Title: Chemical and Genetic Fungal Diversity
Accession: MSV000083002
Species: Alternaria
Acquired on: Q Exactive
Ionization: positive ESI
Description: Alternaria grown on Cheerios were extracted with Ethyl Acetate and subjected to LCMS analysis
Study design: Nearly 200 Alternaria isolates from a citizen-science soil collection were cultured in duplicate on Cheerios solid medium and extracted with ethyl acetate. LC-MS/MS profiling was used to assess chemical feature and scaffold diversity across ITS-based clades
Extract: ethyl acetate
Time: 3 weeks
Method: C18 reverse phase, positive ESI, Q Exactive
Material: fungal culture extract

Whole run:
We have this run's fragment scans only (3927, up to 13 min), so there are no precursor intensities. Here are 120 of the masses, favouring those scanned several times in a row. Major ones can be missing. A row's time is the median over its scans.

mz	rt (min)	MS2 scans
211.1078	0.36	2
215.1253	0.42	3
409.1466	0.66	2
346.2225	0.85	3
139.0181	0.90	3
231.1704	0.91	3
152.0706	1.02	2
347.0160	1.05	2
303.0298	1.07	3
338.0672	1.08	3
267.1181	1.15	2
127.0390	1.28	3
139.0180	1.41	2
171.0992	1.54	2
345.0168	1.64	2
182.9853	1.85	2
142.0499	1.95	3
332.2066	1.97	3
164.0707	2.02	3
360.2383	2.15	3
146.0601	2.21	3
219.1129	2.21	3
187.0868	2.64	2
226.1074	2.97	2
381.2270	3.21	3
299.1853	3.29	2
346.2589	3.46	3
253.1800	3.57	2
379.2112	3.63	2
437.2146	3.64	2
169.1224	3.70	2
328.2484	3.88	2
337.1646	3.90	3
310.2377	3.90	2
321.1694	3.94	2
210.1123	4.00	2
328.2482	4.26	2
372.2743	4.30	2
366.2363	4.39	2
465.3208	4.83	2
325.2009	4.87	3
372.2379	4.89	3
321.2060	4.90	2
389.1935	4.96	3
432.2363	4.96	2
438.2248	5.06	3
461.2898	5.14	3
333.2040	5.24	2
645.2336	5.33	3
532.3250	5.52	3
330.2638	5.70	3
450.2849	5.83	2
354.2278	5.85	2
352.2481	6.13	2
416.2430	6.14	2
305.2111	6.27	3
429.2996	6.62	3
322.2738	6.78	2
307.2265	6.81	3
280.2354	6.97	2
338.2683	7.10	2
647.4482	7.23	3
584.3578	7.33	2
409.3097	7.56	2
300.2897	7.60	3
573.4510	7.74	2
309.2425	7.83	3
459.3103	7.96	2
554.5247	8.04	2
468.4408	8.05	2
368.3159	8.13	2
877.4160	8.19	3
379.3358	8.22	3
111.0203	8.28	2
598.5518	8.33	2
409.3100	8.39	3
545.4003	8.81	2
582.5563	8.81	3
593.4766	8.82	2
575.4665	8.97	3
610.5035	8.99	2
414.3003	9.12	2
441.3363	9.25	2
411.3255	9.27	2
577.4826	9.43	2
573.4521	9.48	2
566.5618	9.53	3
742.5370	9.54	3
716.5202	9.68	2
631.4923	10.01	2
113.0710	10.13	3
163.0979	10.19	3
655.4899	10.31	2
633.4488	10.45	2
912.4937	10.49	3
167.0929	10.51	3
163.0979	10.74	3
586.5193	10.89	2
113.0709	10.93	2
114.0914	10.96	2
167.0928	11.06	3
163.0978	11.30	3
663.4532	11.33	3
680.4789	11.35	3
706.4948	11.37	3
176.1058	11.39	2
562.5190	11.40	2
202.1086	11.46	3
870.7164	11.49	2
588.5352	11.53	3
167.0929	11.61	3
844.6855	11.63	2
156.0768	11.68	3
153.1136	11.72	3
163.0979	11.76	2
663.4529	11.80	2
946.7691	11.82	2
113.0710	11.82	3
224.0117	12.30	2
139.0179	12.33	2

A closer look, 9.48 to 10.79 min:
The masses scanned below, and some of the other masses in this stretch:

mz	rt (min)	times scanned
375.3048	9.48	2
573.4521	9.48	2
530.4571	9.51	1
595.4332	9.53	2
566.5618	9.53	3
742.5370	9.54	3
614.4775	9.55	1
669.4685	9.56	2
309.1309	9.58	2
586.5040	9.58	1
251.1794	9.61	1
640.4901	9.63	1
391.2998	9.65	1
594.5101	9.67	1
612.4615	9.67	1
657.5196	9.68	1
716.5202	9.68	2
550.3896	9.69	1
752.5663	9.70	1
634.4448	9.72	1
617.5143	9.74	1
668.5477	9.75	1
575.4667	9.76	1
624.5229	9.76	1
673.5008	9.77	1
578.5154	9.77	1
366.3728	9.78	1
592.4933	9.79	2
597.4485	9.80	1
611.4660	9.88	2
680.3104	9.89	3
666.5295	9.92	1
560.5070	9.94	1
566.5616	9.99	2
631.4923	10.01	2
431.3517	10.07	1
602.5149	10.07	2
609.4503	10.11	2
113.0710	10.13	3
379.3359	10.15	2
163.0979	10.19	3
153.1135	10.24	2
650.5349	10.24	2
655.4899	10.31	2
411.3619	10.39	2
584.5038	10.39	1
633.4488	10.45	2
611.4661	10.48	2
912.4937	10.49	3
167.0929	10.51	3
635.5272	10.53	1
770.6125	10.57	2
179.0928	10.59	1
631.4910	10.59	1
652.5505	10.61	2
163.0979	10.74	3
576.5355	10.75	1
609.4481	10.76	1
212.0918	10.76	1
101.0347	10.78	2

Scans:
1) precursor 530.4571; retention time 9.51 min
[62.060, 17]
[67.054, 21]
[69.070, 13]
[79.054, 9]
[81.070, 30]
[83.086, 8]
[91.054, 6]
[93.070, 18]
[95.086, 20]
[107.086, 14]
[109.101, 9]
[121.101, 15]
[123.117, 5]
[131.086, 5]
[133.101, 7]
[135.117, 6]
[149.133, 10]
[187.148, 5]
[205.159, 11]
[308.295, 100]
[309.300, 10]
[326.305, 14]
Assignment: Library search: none. Ranked ion formulas (unconfirmed): C34H60NO3+, score 0.87. Top candidate: [M+H]+ of C34H59NO3. Under C34H60NO3+: fragment formulas: 326.305 C20H40NO2+, 308.295 C20H38NO+, 205.159 C14H21O+, 187.148 C14H19+, 149.133 C11H17+, 131.086 C10H11+, 123.117 C9H15+, 109.101 C8H13+, 107.086 C8H11+, 95.086 C7H11+, 93.070 C7H9+, 91.054 C7H7+, 83.086 C6H11+, 81.070 C6H9+, 79.054 C6H7+, 69.070 C5H9+, 67.054 C5H7+, 62.060 C2H8NO+.

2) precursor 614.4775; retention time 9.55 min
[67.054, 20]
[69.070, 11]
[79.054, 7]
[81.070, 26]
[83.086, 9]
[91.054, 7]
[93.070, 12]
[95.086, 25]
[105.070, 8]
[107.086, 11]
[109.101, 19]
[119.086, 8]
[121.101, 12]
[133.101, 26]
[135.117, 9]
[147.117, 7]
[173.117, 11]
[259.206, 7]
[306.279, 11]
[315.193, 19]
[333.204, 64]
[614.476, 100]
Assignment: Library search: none. Formula: undetermined. By mass alone: 173.117 C9H17O3+, 119.086 C9H11+, 109.101 C8H13+, 107.086 C8H11+, 105.070 C8H9+, 95.086 C7H11+, 93.070 C7H9+, 91.054 C7H7+, 83.086 C6H11+, 81.070 C6H9+, 79.054 C6H7+, 69.070 C5H9+, 67.054 C5H7+.

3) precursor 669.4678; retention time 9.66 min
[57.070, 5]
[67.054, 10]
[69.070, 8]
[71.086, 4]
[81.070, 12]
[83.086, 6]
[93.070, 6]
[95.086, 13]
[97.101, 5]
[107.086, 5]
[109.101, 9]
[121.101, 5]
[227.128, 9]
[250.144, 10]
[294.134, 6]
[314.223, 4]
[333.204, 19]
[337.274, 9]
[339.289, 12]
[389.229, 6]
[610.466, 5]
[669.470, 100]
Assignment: Best ion formula, uncertain: C39H66NaO7+. This ion alone may not settle the call.
Annotated peaks:
  57.070 C4H9+
  67.054 C5H7+
  69.070 C5H9+
  71.086 C5H11+
  81.070 C6H9+
  83.086 C6H11+
  93.070 C7H9+
  95.086 C7H11+
  97.101 C7H13+
  107.086 C8H11+
  109.101 C8H13+
  227.128 C12H19O4+
  314.223 C21H30O2+•
  333.204 C18H30NaO4+
  337.274 C21H37O3+
  339.289 C21H39O3+
  389.229 C21H34NaO5+
  669.470 C39H66NaO7+ (precursor)

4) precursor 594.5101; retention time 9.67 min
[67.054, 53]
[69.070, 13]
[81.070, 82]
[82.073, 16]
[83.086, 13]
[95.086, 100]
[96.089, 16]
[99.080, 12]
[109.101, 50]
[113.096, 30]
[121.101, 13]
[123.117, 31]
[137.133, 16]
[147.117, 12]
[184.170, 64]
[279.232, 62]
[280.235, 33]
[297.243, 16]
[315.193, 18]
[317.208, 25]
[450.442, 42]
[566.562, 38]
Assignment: Best ion formula, uncertain: C36H68NO5+.
Annotated peaks:
  67.054 C5H7+
  69.070 C5H9+
  81.070 C6H9+
  83.086 C6H11+
  95.086 C7H11+
  99.080 C6H11O+
  109.101 C8H13+
  113.096 C7H13O+
  123.117 C9H15+
  137.133 C10H17+
  184.170 C11H22NO+
  279.232 C18H31O2+
  297.243 C18H33O3+

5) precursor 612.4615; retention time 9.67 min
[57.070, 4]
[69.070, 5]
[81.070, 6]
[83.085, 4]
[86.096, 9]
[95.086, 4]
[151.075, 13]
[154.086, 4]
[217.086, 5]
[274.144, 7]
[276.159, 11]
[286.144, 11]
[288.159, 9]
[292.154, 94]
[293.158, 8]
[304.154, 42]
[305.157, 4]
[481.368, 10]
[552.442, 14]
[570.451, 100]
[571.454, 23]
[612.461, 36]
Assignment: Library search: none. Ranked ion formulas (unconfirmed): C38H62NO5+, score 0.56. Under C38H62NO5+: assigned product ions: 570.451 C36H60NO4+, 552.442 C36H58NO3+, 481.368 C32H49O3+, 304.154 C17H22NO4+, 292.154 C16H22NO4+, 288.159 C17H22NO3+, 286.144 C17H20NO3+, 276.159 C16H22NO3+, 274.144 C16H20NO3+, 217.086 C13H13O3+, 154.086 C8H12NO2+, 151.075 C9H11O2+, 81.070 C6H9+, 69.070 C5H9+. Neutral losses: C2H2O to 570.451, C2H4O2 to 552.442.

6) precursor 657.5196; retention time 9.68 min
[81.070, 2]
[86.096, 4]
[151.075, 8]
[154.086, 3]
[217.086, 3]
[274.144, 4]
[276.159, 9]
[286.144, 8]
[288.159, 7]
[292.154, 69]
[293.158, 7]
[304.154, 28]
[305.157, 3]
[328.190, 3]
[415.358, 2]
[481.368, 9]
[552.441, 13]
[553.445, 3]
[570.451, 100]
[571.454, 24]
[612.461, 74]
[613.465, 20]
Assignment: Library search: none. Ranked ion formulas (unconfirmed): C40H69N2O5+, score 0.50. Under C40H69N2O5+: assigned product ions: 612.461 C38H62NO5+, 570.451 C36H60NO4+, 552.441 C36H58NO3+, 481.368 C32H49O3+, 304.154 C17H22NO4+, 292.154 C16H22NO4+, 288.159 C17H22NO3+, 286.144 C17H20NO3+, 276.159 C16H22NO3+, 151.075 C9H11O2+, 86.096 C5H12N+. Neutral losses: C2H7N to 612.461.

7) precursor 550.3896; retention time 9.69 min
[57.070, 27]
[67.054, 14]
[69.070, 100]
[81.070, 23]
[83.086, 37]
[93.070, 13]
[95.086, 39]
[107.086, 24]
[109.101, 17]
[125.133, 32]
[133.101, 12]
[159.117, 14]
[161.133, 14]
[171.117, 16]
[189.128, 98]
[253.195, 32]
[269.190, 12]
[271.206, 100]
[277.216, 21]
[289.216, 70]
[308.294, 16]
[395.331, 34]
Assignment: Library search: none. Ranked ion formulas (unconfirmed): C35H52NO4+, score 0.84. Under C35H52NO4+: peaks explained: 395.331 C28H43O+, 308.294 C20H38NO+, 289.216 C19H29O2+, 277.216 C18H29O2+, 271.206 C19H27O+, 269.190 C19H25O+, 253.195 C19H25+, 189.128 C13H17O+, 171.117 C13H15+, 161.133 C12H17+, 159.117 C12H15+, 125.133 C9H17+, 109.101 C8H13+, 107.086 C8H11+, 95.086 C7H11+, 93.070 C7H9+, 83.086 C6H11+, 81.070 C6H9+, 69.070 C5H9+, 67.054 C5H7+, 57.070 C4H9+.

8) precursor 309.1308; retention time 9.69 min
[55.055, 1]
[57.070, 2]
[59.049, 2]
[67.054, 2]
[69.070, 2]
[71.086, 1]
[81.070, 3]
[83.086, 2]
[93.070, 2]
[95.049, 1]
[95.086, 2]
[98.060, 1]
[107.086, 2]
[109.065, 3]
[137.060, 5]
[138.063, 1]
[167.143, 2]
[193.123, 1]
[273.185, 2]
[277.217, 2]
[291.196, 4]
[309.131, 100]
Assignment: Best ion formula, uncertain: C14H22NaO6+.
Annotated peaks:
  55.055 C4H7+
  57.070 C4H9+
  59.049 C3H7O+
  67.054 C5H7+
  69.070 C5H9+
  71.086 C5H11+
  81.070 C6H9+
  83.086 C6H11+
  93.070 C7H9+
  95.049 C6H7O+
  95.086 C7H11+
  107.086 C8H11+
  109.065 C7H9O+
  137.060 C8H9O2+
  167.143 C11H19O+
  193.123 C12H17O2+
  309.131 C14H22NaO6+ (precursor)

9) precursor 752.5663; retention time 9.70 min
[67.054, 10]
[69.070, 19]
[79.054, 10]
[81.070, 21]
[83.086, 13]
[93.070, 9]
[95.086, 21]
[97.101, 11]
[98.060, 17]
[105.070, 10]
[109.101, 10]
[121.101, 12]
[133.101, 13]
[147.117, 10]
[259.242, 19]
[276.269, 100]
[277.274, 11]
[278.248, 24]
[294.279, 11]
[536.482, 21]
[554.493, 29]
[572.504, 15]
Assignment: A weak lead: HexCer 37:4;O3, C43H77NO9, [M+H]+.
Annotated peaks:
  67.054 C5H7+
  69.070 C5H9+
  79.054 C6H7+
  81.070 C6H9+
  83.086 C6H11+
  93.070 C7H9+
  95.086 C7H11+
  97.101 C7H13+
  98.060 C5H8NO+
  105.070 C8H9+
  109.101 C8H13+
  259.242 C19H31+
  276.269 C19H34N+
  278.248 C18H32NO+
  294.279 C19H36NO+
  554.493 C37H64NO2+
  572.504 C37H66NO3+

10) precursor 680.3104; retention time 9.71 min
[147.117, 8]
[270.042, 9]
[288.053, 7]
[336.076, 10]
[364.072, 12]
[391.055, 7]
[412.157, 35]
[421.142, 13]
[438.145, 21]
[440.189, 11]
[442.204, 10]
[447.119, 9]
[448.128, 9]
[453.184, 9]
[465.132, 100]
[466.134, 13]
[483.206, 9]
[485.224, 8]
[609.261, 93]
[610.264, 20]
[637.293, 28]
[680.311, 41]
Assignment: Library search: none. Formula: undetermined.

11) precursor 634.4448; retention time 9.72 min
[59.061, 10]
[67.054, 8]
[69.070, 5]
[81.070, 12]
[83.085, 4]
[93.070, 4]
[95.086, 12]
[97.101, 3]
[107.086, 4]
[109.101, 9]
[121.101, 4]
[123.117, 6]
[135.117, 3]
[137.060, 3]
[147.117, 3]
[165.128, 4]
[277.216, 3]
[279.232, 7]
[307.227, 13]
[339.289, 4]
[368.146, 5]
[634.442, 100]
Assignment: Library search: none. Ranked ion formulas (unconfirmed): C33H65NO8P+, score 0.75. Top candidate: [M+H]+ of C33H64NO8P. Under C33H65NO8P+: fragments: 368.146 C14H27NO8P+, 339.289 C21H39O3+, 307.227 C19H31O3+, 279.232 C18H31O2+, 277.216 C18H29O2+, 165.128 C11H17O+, 137.060 C8H9O2+, 123.117 C9H15+, 109.101 C8H13+, 107.086 C8H11+, 97.101 C7H13+, 95.086 C7H11+, 93.070 C7H9+, 83.085 C6H11+, 81.070 C6H9+, 69.070 C5H9+, 67.054 C5H7+.

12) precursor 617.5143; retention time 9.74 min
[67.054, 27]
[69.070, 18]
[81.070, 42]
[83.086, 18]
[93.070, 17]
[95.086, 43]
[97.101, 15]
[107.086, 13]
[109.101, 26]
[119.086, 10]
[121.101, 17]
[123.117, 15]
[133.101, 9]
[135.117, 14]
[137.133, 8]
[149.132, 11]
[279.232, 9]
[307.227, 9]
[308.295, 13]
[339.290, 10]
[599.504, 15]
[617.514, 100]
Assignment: Best ion formula, uncertain: C39H69O5+.
Annotated peaks:
  67.054 C5H7+
  69.070 C5H9+
  81.070 C6H9+
  83.086 C6H11+
  93.070 C7H9+
  95.086 C7H11+
  97.101 C7H13+
  107.086 C8H11+
  109.101 C8H13+
  119.086 C9H11+
  123.117 C9H15+
  137.133 C10H17+
  149.132 C11H17+
  279.232 C18H31O2+
  307.227 C19H31O3+
  339.290 C21H39O3+
  599.504 C39H67O4+ (loss of H2O)
  617.514 C39H69O5+ (precursor)

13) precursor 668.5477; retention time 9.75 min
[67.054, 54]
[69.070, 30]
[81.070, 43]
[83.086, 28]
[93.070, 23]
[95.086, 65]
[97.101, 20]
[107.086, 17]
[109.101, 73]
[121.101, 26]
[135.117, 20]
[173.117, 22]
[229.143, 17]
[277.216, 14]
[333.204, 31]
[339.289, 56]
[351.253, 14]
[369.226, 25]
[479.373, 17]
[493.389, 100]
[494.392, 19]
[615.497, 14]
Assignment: Best ion formula, uncertain: C39H74NO7+.
Annotated peaks:
  67.054 C5H7+
  69.070 C5H9+
  81.070 C6H9+
  83.086 C6H11+
  93.070 C7H9+
  95.086 C7H11+
  97.101 C7H13+
  107.086 C8H11+
  109.101 C8H13+
  173.117 C9H17O3+
  229.143 C12H21O4+
  277.216 C18H29O2+
  339.289 C21H39O3+
  351.253 C21H35O4+
  369.226 C20H33O6+
  479.373 C29H51O5+
  493.389 C30H53O5+
  615.497 C39H67O5+ (loss of 2 H2O + NH3)

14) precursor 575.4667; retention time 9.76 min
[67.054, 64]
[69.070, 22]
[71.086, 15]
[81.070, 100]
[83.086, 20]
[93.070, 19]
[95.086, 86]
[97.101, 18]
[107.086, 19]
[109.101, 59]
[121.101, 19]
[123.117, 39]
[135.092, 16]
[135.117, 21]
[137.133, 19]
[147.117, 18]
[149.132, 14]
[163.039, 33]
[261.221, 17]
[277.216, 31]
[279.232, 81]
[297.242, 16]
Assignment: Best ion formula, uncertain: C36H63O5+. This scan alone may not settle the call.
Annotated peaks:
  67.054 C5H7+
  69.070 C5H9+
  71.086 C5H11+
  81.070 C6H9+
  83.086 C6H11+
  93.070 C7H9+
  95.086 C7H11+
  97.101 C7H13+
  107.086 C8H11+
  109.101 C8H13+
  123.117 C9H15+
  137.133 C10H17+
  149.132 C11H17+
  163.039 C9H7O3+
  261.221 C18H29O+
  277.216 C18H29O2+
  279.232 C18H31O2+
  297.242 C18H33O3+

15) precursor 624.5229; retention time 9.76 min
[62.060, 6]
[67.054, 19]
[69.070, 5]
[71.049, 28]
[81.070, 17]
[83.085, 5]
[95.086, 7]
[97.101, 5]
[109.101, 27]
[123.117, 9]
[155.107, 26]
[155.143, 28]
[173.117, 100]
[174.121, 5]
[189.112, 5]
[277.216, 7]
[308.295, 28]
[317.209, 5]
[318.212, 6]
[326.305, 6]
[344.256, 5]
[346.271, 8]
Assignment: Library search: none. Formula: undetermined. By mass alone: 173.117 C9H17O3+, 155.143 C10H19O+, 155.107 C9H15O2+, 123.117 C9H15+, 109.101 C8H13+, 95.086 C7H11+, 81.070 C6H9+, 71.049 C4H7O+, 67.054 C5H7+, 62.060 C2H8NO+.

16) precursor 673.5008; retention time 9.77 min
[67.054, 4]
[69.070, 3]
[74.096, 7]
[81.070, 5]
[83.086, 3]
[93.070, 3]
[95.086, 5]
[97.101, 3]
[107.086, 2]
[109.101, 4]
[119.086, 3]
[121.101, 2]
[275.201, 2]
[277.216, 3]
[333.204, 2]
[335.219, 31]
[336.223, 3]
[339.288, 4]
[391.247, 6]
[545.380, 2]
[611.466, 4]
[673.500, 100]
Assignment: Best ion formula, uncertain: C39H70NaO7+.
Annotated peaks:
  67.054 C5H7+
  69.070 C5H9+
  81.070 C6H9+
  83.086 C6H11+
  93.070 C7H9+
  95.086 C7H11+
  97.101 C7H13+
  107.086 C8H11+
  109.101 C8H13+
  119.086 C9H11+
  275.201 C18H27O2+
  277.216 C18H29O2+
  333.204 C18H30NaO4+
  335.219 C18H32NaO4+
  339.288 C19H40NaO3+
  391.247 C23H35O5+
  545.380 C31H54NaO6+
  673.500 C39H70NaO7+ (precursor)

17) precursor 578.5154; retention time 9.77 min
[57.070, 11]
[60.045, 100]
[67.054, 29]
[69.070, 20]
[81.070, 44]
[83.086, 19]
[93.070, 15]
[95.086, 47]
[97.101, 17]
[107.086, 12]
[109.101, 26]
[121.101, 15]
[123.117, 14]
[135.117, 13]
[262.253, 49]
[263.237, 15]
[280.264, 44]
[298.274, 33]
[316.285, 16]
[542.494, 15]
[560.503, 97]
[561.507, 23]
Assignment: Best ion formula, uncertain: C36H68NO4+.
Annotated peaks:
  57.070 C4H9+
  60.045 C2H6NO+
  67.054 C5H7+
  69.070 C5H9+
  81.070 C6H9+
  83.086 C6H11+
  93.070 C7H9+
  95.086 C7H11+
  97.101 C7H13+
  107.086 C8H11+
  109.101 C8H13+
  123.117 C9H15+
  262.253 C18H32N+
  263.237 C18H31O+
  280.264 C18H34NO+
  298.274 C18H36NO2+
  316.285 C18H38NO3+
  542.494 C36H64NO2+ (loss of 2 H2O)
  560.503 C36H66NO3+ (loss of H2O)

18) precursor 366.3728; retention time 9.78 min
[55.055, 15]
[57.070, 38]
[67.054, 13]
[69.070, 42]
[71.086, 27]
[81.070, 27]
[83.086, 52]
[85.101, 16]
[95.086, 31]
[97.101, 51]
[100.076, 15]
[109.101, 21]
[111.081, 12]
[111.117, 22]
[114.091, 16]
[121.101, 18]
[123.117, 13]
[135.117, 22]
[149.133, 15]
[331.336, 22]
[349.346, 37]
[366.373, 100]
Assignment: Likely formula C24H47NO ([M+H]+, ion C24H48NO+).
Annotated peaks:
  55.055 C4H7+
  57.070 C4H9+
  67.054 C5H7+
  69.070 C5H9+
  71.086 C5H11+
  81.070 C6H9+
  83.086 C6H11+
  85.101 C6H13+
  95.086 C7H11+
  97.101 C7H13+
  100.076 C5H10NO+
  109.101 C8H13+
  111.081 C7H11O+
  111.117 C8H15+
  114.091 C6H12NO+
  123.117 C9H15+
  149.133 C11H17+
  331.336 C24H43+ (loss of H2O + NH3)
  349.346 C24H45O+ (loss of NH3)
  366.373 C24H48NO+ (precursor)

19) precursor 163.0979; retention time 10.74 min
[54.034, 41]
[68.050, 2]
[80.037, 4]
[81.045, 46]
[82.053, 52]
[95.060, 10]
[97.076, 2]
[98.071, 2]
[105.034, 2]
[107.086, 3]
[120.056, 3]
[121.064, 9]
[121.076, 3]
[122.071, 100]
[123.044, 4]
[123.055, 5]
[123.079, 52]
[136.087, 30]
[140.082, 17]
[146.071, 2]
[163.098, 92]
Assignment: Composition C8H11N4+; not identified further.
Annotated peaks:
  54.034 C3H4N+
  81.045 C4H5N2+ (loss of C4H6N2)
  95.060 C5H7N2+ (loss of C3H4N2)
  122.071 C6H8N3+ (loss of C2H3N)
  123.079 C6H9N3+•
  136.087 C7H10N3+ (loss of HCN)
  163.098 C8H11N4+ (precursor)

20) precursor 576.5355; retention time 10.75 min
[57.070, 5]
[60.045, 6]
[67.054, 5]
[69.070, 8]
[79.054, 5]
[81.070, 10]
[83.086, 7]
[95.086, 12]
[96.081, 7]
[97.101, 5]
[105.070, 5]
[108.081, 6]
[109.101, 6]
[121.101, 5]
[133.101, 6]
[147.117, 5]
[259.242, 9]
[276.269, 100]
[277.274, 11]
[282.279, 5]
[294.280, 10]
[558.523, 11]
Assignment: [M+H]+ of Cer 37:3;O2, C37H69NO3.
Annotated peaks:
  57.070 C4H9+
  60.045 C2H6NO+
  67.054 C5H7+
  69.070 C5H9+
  79.054 C6H7+
  81.070 C6H9+
  83.086 C6H11+
  95.086 C7H11+
  96.081 C6H10N+
  97.101 C7H13+
  105.070 C8H9+
  108.081 C7H10N+
  109.101 C8H13+
  259.242 C19H31+
  276.269 C19H34N+
  282.279 C18H36NO+
  294.280 C19H36NO+
  558.523 C37H68NO2+ (loss of H2O)

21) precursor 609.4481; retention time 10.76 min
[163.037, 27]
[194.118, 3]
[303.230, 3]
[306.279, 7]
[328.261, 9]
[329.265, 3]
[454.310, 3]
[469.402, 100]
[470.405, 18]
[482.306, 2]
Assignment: Composition C37H62NaO5+; not identified further. This ion alone may not settle the call.
Annotated peaks:
  163.037 C7H8NaO3+
  469.402 C30H54NaO2+

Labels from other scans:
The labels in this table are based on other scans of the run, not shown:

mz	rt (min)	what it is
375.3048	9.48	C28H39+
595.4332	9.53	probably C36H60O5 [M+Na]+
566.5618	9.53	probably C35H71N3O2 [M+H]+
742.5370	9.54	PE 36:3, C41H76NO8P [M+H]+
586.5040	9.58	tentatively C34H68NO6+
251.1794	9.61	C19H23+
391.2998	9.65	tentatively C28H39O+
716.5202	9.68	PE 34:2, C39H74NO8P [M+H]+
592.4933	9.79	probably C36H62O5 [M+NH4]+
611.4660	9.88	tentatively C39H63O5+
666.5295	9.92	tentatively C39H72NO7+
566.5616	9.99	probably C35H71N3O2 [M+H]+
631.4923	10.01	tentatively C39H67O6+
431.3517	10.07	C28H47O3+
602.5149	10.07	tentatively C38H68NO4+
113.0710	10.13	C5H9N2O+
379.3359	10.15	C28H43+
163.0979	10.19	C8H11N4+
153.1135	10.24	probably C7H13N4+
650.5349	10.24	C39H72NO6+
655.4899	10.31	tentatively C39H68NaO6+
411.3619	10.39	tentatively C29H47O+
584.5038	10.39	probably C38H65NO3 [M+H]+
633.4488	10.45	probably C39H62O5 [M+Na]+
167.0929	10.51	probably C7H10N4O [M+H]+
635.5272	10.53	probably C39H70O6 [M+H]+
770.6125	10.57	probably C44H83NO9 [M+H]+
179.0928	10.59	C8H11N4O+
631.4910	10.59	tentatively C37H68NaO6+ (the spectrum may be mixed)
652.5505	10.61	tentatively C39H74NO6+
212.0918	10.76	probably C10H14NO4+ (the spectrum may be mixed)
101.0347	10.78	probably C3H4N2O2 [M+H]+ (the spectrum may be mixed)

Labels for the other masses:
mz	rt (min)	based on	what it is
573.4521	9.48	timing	probably [M+H]+ of the molecule that gives 595.4332 (C36H60O5)
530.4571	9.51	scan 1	unlabelled
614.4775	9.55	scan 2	unlabelled
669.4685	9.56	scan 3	tentatively C39H66NaO7+
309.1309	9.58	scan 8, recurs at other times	tentatively C14H22NaO6+ (perhaps background, or a peak's tail)
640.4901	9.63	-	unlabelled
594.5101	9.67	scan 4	tentatively C36H68NO5+
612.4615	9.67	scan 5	unlabelled
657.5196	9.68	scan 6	unlabelled
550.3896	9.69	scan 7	unlabelled
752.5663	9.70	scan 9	tentatively HexCer 37:4;O3, C43H77NO9 [M+H]+
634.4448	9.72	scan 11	unlabelled
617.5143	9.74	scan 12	tentatively C39H69O5+
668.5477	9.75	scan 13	tentatively C39H74NO7+
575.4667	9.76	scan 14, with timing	probably [M+H]+ of the molecule that gives 592.4933 (C36H62O5)
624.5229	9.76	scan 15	unlabelled
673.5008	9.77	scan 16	tentatively C39H70NaO7+
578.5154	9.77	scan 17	tentatively C36H68NO4+
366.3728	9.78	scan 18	probably C24H47NO [M+H]+
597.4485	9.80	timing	probably [M+Na]+ of the molecule that gives 592.4933 (C36H62O5)
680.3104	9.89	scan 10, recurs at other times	unlabelled (perhaps background, or a peak's tail)
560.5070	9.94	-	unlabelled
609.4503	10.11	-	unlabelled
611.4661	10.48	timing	probably [M+H]+ of the molecule that gives 633.4488 (C39H62O5)
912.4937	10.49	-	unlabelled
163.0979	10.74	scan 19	C8H11N4+
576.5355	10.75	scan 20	Cer 37:3;O2, C37H69NO3 [M+H]+
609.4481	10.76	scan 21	probably C37H62NaO5+

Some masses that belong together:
- At 9.53 min, 2 masses probably come from one molecule, C36H60O5: 595.4332 [M+Na]+ and 573.4521 [M+H]+.
- At 9.79 min, 3 masses probably come from one molecule, C36H62O5: 592.4933 [M+NH4]+, 575.4667 [M+H]+ and 597.4485 [M+Na]+.
- At 10.45 min, 2 masses probably come from one molecule, C39H62O5: 633.4488 [M+Na]+ and 611.4661 [M+H]+.